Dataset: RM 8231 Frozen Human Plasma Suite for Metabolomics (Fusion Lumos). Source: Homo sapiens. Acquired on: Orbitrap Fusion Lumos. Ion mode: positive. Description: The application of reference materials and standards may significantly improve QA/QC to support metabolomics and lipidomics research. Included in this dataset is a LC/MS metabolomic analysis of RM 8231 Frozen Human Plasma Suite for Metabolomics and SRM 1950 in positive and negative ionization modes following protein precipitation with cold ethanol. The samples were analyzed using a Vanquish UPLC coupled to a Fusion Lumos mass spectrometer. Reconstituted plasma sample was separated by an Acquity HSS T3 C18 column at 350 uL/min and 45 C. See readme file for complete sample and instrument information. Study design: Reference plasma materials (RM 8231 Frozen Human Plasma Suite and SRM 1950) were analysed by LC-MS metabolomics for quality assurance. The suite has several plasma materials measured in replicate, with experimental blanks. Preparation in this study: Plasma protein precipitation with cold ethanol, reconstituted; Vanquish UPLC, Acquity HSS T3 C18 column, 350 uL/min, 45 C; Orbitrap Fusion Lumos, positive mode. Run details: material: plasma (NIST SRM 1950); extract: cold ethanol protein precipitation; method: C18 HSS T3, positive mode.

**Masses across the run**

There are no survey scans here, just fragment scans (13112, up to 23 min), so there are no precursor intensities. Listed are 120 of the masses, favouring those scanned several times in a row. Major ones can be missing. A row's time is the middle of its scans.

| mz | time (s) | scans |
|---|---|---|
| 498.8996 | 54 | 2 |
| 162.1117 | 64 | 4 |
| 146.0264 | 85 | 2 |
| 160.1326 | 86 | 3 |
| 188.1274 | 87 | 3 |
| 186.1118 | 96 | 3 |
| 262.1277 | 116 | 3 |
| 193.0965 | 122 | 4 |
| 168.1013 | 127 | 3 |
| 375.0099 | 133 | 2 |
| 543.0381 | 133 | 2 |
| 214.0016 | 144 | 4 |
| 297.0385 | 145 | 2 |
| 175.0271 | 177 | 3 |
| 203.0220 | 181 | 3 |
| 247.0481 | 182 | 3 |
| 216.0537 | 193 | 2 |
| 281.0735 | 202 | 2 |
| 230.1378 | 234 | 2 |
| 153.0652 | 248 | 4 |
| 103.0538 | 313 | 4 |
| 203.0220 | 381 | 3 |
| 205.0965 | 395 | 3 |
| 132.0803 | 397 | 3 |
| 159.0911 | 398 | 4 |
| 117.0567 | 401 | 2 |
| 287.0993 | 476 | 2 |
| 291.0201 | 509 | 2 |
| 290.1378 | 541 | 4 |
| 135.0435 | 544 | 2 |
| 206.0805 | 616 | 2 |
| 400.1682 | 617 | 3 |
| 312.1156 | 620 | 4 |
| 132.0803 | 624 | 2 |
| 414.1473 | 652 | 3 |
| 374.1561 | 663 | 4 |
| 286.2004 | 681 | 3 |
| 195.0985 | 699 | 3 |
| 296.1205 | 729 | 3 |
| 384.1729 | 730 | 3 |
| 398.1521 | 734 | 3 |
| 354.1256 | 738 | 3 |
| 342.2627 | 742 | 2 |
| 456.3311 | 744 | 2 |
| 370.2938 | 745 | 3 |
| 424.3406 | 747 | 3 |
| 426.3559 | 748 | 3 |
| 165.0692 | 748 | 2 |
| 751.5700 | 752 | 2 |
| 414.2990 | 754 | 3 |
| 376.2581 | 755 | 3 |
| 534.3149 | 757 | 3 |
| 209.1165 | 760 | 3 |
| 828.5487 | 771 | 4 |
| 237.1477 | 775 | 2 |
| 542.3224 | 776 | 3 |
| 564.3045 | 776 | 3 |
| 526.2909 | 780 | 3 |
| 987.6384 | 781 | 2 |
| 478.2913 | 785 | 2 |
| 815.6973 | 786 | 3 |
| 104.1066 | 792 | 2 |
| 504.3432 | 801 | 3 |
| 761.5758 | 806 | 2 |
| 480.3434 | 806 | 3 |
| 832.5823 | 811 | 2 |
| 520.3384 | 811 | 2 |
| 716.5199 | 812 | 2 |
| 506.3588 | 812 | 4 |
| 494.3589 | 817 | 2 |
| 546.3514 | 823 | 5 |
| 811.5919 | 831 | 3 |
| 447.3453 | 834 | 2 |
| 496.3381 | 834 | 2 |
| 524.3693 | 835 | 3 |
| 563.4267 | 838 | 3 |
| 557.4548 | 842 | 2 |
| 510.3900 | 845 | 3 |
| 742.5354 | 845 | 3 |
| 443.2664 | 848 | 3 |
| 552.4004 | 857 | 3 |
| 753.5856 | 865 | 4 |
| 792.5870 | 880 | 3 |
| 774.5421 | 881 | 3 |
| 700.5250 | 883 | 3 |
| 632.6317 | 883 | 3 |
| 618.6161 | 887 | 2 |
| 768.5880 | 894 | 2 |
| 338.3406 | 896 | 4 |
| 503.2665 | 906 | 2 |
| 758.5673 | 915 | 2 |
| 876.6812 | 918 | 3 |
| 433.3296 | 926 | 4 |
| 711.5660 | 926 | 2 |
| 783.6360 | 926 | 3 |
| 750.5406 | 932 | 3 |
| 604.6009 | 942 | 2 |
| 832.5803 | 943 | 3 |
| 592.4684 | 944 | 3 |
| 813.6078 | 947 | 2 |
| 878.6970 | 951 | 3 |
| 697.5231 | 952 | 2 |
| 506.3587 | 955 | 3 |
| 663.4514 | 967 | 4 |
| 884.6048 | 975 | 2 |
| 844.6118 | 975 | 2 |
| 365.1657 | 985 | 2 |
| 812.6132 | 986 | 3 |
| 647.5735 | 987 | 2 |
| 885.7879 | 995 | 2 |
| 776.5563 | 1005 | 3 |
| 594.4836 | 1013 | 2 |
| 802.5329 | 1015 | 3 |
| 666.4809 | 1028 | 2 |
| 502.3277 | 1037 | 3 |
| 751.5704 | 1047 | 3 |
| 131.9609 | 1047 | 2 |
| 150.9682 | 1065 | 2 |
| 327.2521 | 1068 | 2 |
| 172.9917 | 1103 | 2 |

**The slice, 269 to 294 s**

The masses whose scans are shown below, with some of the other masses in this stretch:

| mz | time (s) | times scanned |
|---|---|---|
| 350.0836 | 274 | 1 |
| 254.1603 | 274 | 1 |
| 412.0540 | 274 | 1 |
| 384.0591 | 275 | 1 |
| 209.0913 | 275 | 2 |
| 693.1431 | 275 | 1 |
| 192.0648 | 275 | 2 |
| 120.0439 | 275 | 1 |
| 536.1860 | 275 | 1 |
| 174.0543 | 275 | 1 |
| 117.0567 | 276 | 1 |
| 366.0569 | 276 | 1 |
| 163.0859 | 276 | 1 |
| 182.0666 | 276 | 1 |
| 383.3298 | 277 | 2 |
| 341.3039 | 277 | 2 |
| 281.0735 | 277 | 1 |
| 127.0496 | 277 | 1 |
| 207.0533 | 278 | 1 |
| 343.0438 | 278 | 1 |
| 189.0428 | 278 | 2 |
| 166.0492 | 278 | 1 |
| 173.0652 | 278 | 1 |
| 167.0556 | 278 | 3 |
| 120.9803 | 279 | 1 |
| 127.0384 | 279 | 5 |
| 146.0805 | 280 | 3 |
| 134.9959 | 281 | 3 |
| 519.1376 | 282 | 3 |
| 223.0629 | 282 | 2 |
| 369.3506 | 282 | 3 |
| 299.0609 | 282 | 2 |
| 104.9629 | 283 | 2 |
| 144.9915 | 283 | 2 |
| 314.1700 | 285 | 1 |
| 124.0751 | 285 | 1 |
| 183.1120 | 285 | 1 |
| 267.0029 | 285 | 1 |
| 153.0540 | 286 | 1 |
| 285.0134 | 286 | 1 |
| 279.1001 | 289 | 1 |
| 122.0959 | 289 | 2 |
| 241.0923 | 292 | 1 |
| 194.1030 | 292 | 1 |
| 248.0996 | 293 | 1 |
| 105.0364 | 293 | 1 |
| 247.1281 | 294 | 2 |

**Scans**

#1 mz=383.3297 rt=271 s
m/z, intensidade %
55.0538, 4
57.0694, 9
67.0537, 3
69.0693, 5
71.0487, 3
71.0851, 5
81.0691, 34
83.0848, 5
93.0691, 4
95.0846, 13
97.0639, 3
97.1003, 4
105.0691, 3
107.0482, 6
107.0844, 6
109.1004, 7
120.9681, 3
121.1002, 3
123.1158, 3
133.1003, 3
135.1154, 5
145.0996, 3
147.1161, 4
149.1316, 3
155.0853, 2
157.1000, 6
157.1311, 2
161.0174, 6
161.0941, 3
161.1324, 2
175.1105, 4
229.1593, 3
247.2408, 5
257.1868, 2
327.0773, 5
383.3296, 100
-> Tentatively 3,5-cholestadien-7-one, CC(C)CCCC(C)C1CCC2C3C(=O)C=C4C=CCCC4(C)C3CCC12C or a related isomer (C27H42O, [M+H]+). (p = 0.51). Class: Steroids and steroid derivatives.
Candidates for C27H42O [M+H]+, with the chance of each: 3,5-cholestadien-7-one, CC(C)CCCC(C)C1CCC2C3C(=O)C=C4C=CCCC4(C)C3CCC12C (0.41) | CC(C)CCCC(C)C1CCC2C3=CC=C4CC(=O)CCC4(C)C3CCC21C (0.20) | CC(C)CCCC(C)C1CCC2C3=CC(=O)C4CC=CCC4(C)C3CCC21C (0.06) | not listed (0.33)
Fragment ions: 383.3296 C27H43O+ (precursor) | 247.2408 C18H31+ | 175.1105 C12H15O+ | 161.0941 C11H13O+ | 157.1000 C12H13+ | 155.0853 C12H11+ | 149.1316 C11H17+ | 147.1161 C11H15+ | 145.0996 C11H13+ | 135.1154 C10H15+ | 133.1003 C10H13+ | 123.1158 C9H15+ | 121.1002 C9H13+ | 109.1004 C8H13+ | 107.0844 C8H11+ | 107.0482 C7H7O+ | 105.0691 C8H9+ | 97.1003 C7H13+ | 97.0639 C6H9O+ | 95.0846 C7H11+ | 93.0691 C7H9+ | 83.0848 C6H11+ | 81.0691 C6H9+ | 71.0851 C5H11+ | 71.0487 C4H7O+ | 69.0693 C5H9+ | 67.0537 C5H7+ | 57.0694 C4H9+ | 55.0538 C4H7+

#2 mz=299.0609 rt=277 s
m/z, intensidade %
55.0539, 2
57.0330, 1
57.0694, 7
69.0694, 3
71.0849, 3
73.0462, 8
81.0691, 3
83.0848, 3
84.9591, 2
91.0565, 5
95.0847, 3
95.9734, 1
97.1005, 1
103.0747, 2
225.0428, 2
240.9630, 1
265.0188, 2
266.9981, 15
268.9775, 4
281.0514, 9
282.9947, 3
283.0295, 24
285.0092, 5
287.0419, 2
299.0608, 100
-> Small ions: 95.0847 C7H11+, 83.0848 C6H11+, 81.0691 C6H9+, 71.0849 C5H11+, 69.0694 C5H9+, 57.0694 C4H9+, 57.0330 C3H5O+, 55.0539 C4H7+.

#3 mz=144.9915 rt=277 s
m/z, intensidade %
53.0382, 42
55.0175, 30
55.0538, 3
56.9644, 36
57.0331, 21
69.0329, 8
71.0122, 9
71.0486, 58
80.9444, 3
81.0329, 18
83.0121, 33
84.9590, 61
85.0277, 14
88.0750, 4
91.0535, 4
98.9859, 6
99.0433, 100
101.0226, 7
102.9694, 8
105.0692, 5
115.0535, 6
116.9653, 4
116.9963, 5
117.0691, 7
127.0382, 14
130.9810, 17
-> Small ions: 83.0121 C4H3O2+, 71.0122 C3H3O2+.

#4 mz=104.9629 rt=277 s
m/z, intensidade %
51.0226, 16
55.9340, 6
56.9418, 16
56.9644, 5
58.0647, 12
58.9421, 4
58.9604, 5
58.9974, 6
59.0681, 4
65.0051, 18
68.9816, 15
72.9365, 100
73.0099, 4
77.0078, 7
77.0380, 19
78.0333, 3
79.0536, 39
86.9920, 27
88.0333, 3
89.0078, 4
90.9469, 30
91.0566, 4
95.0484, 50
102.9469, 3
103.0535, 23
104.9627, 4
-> Neutral losses: CH4O to 72.9365.

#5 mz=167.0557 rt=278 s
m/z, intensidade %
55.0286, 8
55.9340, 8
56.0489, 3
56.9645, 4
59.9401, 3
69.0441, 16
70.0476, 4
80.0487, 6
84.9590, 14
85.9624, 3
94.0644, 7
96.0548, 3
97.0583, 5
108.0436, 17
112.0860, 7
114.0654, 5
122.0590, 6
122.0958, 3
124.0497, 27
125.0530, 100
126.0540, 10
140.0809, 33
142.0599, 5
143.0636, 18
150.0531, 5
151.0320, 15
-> Ion C6H7N4O2+, likely [M+H]+ of C6H6N4O2; structure open. Some main peaks are unassigned, so the spectrum may be mixed.

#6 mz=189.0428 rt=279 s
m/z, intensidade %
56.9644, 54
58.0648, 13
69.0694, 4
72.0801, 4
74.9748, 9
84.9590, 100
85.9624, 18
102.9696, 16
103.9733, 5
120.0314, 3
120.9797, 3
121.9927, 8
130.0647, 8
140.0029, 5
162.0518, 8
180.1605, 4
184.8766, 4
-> Likely calcium adduct ion: CaC6H13O4+. (p = 0.85)

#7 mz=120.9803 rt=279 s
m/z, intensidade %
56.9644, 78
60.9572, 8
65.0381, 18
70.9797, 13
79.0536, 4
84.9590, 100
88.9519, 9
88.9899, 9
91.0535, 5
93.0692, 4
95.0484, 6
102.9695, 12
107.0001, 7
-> Likely calcium adduct ion: CaCH5O4+. (p = 0.56)

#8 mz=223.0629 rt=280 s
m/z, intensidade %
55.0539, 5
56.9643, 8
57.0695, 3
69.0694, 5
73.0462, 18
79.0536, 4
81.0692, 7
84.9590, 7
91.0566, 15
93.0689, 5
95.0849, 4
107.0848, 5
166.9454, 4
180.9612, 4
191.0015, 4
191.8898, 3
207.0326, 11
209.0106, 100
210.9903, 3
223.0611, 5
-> Small ions: 107.0848 C8H11+, 93.0689 C7H9+, 81.0692 C6H9+.

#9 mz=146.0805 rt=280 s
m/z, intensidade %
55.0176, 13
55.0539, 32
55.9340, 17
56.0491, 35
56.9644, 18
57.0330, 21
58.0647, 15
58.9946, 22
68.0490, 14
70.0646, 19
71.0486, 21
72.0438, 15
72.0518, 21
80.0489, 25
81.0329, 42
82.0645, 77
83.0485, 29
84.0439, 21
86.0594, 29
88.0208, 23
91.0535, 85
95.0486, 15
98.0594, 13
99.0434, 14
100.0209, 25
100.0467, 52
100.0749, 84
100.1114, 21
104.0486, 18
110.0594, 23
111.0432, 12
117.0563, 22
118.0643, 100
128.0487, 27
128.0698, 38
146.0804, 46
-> Best ion formula, uncertain: C6H12NO3+. (p = 0.51).
Fragment ions: 146.0804 C6H12NO3+ (precursor) | 128.0698 C6H10NO2+ (H2O lost) | 111.0432 C6H7O2+ (H2O + NH3 lost) | 110.0594 C6H8NO+ (2 H2O lost) | 100.0749 C5H10NO+ (CH2O2 lost) | 99.0434 C5H7O2+ (CH5NO lost) | 98.0594 C5H8NO+ (CH4O2 lost) | 86.0594 C4H8NO+ (C2H4O2 lost) | 84.0439 C4H6NO+ (C2H6O2 lost) | 83.0485 C5H7O+ (CH5NO2 lost) | 82.0645 C5H8N+ (CH2O2 + H2O lost) | 81.0329 C5H5O+ | 80.0489 C5H6N+ | 72.0438 C3H6NO+ (C3H6O2 lost) | 71.0486 C4H7O+ (C2H5NO2 lost) | 70.0646 C4H8N+ (C2H4O3 lost) | 68.0490 C4H6N+ (C2H6O3 lost) | 58.0647 C3H8N+ (C3H4O3 lost) | 57.0330 C3H5O+ (C3H7NO2 lost) | 56.0491 C3H6N+ (C3H6O3 lost) | 55.0539 C4H7+ (C2H5NO3 lost) | 55.0176 C3H3O+ (C3H9NO2 lost)

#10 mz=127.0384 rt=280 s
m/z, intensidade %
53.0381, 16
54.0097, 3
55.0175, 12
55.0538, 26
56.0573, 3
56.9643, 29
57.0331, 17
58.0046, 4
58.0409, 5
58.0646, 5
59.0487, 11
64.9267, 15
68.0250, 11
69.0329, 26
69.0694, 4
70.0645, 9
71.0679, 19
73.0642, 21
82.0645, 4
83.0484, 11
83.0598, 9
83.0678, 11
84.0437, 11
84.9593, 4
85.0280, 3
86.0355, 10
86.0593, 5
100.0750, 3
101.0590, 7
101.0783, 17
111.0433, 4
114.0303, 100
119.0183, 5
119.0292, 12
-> Best ion formula, uncertain: C6H7O3+. (p = 0.76).
Fragment ions: 83.0484 C5H7O+ (CO2 lost) | 69.0329 C4H5O+ (C2H2O2 lost) | 57.0331 C3H5O+ (C3H2O2 lost) | 55.0538 C4H7+ (C2O3 lost) | 55.0175 C3H3O+ (C3H4O2 lost) | 53.0381 C4H5+ (C2H2O3 lost)

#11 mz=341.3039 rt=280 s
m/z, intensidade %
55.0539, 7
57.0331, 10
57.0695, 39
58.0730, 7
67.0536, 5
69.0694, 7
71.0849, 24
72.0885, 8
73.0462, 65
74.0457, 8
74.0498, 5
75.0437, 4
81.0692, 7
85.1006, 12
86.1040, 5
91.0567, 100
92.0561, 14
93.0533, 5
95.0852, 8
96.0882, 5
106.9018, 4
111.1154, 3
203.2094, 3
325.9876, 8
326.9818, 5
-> Ion formula C21H41O3+; adduct and structure open. This scan alone may not settle the call. Some main peaks are unassigned, so the spectrum may be mixed.

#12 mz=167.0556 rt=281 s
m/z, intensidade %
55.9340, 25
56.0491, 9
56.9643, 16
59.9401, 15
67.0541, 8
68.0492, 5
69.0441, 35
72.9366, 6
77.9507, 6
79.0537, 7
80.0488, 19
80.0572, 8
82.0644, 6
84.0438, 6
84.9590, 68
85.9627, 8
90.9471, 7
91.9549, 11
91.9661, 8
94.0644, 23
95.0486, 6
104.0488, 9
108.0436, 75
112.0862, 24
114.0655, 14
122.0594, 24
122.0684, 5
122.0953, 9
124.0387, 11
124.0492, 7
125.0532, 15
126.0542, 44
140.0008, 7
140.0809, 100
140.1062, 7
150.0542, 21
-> Ion C6H7N4O2+, likely [M+H]+ of C6H6N4O2; structure open. Some main peaks are unassigned, so the spectrum may be mixed.

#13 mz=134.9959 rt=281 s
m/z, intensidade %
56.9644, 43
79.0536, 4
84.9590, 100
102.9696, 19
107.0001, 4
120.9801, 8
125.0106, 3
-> Likely calcium adduct ion: CaC2H7O4+. (p = 0.78)

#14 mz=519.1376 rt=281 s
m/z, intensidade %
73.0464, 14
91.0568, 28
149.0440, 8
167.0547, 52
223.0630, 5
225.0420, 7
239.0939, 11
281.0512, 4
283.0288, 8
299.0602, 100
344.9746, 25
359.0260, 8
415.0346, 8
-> Reads as siloxane background ion. (p = 0.95)

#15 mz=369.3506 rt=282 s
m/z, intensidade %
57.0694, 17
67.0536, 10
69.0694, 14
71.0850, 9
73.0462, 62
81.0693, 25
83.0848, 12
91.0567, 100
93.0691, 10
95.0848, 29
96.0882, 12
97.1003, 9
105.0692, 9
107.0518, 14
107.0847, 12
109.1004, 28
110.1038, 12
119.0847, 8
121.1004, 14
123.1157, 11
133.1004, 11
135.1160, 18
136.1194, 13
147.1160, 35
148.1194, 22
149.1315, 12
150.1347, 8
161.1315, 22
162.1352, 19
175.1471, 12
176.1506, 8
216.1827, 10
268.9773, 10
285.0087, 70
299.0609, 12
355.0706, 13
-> Ion formula C27H45+; adduct and structure open. This scan alone may not settle the call. Some main peaks are unassigned, so the spectrum may be mixed.

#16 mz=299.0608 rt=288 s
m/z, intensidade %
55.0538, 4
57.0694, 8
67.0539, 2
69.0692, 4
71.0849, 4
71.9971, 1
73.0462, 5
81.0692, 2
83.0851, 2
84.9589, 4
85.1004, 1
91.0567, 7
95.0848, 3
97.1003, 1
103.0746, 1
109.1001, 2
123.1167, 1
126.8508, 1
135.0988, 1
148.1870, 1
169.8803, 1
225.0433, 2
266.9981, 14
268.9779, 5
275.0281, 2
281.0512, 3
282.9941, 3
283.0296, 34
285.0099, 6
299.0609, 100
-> Small ions: 95.0848 C7H11+, 83.0851 C6H11+, 81.0692 C6H9+, 71.0849 C5H11+, 69.0692 C5H9+, 57.0694 C4H9+, 55.0538 C4H7+.

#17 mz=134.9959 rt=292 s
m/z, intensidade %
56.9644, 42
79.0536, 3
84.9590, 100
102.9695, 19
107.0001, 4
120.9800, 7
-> Likely calcium adduct ion: CaC2H7O4+. (p = 0.78)

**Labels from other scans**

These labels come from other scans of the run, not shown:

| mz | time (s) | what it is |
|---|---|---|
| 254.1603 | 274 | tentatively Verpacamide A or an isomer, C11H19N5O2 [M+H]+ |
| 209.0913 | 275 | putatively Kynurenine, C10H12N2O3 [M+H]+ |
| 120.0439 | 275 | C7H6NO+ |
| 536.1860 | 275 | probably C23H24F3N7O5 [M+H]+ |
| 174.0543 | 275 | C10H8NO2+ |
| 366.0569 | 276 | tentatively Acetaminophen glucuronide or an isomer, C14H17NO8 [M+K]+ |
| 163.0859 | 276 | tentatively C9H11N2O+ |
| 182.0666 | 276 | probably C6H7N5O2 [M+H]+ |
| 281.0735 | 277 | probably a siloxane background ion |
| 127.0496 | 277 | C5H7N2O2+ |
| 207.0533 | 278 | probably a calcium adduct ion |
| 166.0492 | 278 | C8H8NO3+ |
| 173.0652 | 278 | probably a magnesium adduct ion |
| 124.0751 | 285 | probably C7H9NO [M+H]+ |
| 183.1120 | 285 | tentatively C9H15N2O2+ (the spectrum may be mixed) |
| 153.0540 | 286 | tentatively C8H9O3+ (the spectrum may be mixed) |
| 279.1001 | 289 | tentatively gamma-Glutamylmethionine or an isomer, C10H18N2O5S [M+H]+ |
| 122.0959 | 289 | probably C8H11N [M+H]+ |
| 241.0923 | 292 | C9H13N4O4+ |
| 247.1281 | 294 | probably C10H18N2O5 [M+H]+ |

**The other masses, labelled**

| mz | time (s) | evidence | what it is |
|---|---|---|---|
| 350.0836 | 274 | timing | probably [M+Na]+ of the molecule that gives 366.0569 (tentatively Acetaminophen glucuronide or an isomer) |
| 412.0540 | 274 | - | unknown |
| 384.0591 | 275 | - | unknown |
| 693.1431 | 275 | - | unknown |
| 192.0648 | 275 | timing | probably [M+H-NH3]+ of the molecule that gives 209.0913 (putatively Kynurenine) |
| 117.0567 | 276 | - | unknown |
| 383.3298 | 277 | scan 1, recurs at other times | tentatively 3,5-cholestadien-7-one or an isomer, C27H42O [M+H]+ (perhaps background, or a peak's tail) |
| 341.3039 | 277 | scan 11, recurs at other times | probably C21H41O3+ (the spectrum may be mixed) (perhaps background, or a peak's tail) |
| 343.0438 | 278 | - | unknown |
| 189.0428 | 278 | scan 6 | probably a calcium adduct ion |
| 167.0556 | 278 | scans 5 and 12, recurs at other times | probably C6H6N4O2 [M+H]+ (the spectrum may be mixed) (perhaps background, or a peak's tail) |
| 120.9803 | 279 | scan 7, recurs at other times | probably a calcium adduct ion (perhaps background, or a peak's tail) |
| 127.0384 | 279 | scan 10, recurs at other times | tentatively C6H7O3+ (perhaps background, or a peak's tail) |
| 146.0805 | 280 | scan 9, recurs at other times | tentatively C6H12NO3+ (perhaps background, or a peak's tail) |
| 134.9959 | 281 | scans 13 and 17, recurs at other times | probably a calcium adduct ion (perhaps background, or a peak's tail) |
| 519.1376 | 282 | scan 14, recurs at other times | probably a siloxane background ion (perhaps background, or a peak's tail) |
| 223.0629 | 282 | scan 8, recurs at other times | unknown (perhaps background, or a peak's tail) |
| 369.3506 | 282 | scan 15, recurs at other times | probably C27H45+ (the spectrum may be mixed) (perhaps background, or a peak's tail) |
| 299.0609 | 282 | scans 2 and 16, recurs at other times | unknown (perhaps background, or a peak's tail) |
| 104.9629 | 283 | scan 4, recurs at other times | unknown (perhaps background, or a peak's tail) |
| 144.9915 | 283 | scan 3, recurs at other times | unknown (perhaps background, or a peak's tail) |
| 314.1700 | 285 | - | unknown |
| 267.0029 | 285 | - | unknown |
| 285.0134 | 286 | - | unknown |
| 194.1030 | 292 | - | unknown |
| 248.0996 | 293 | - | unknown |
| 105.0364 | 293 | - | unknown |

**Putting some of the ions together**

- At 275 s, 2 masses probably come from one molecule, putatively Kynurenine (C10H12N2O3): 209.0913 [M+H]+ and 192.0648 [M+H-NH3]+.
- At 276 s, 2 masses probably come from one molecule, tentatively Acetaminophen glucuronide or an isomer (C14H17NO8): 366.0569 [M+K]+ and 350.0836 [M+Na]+.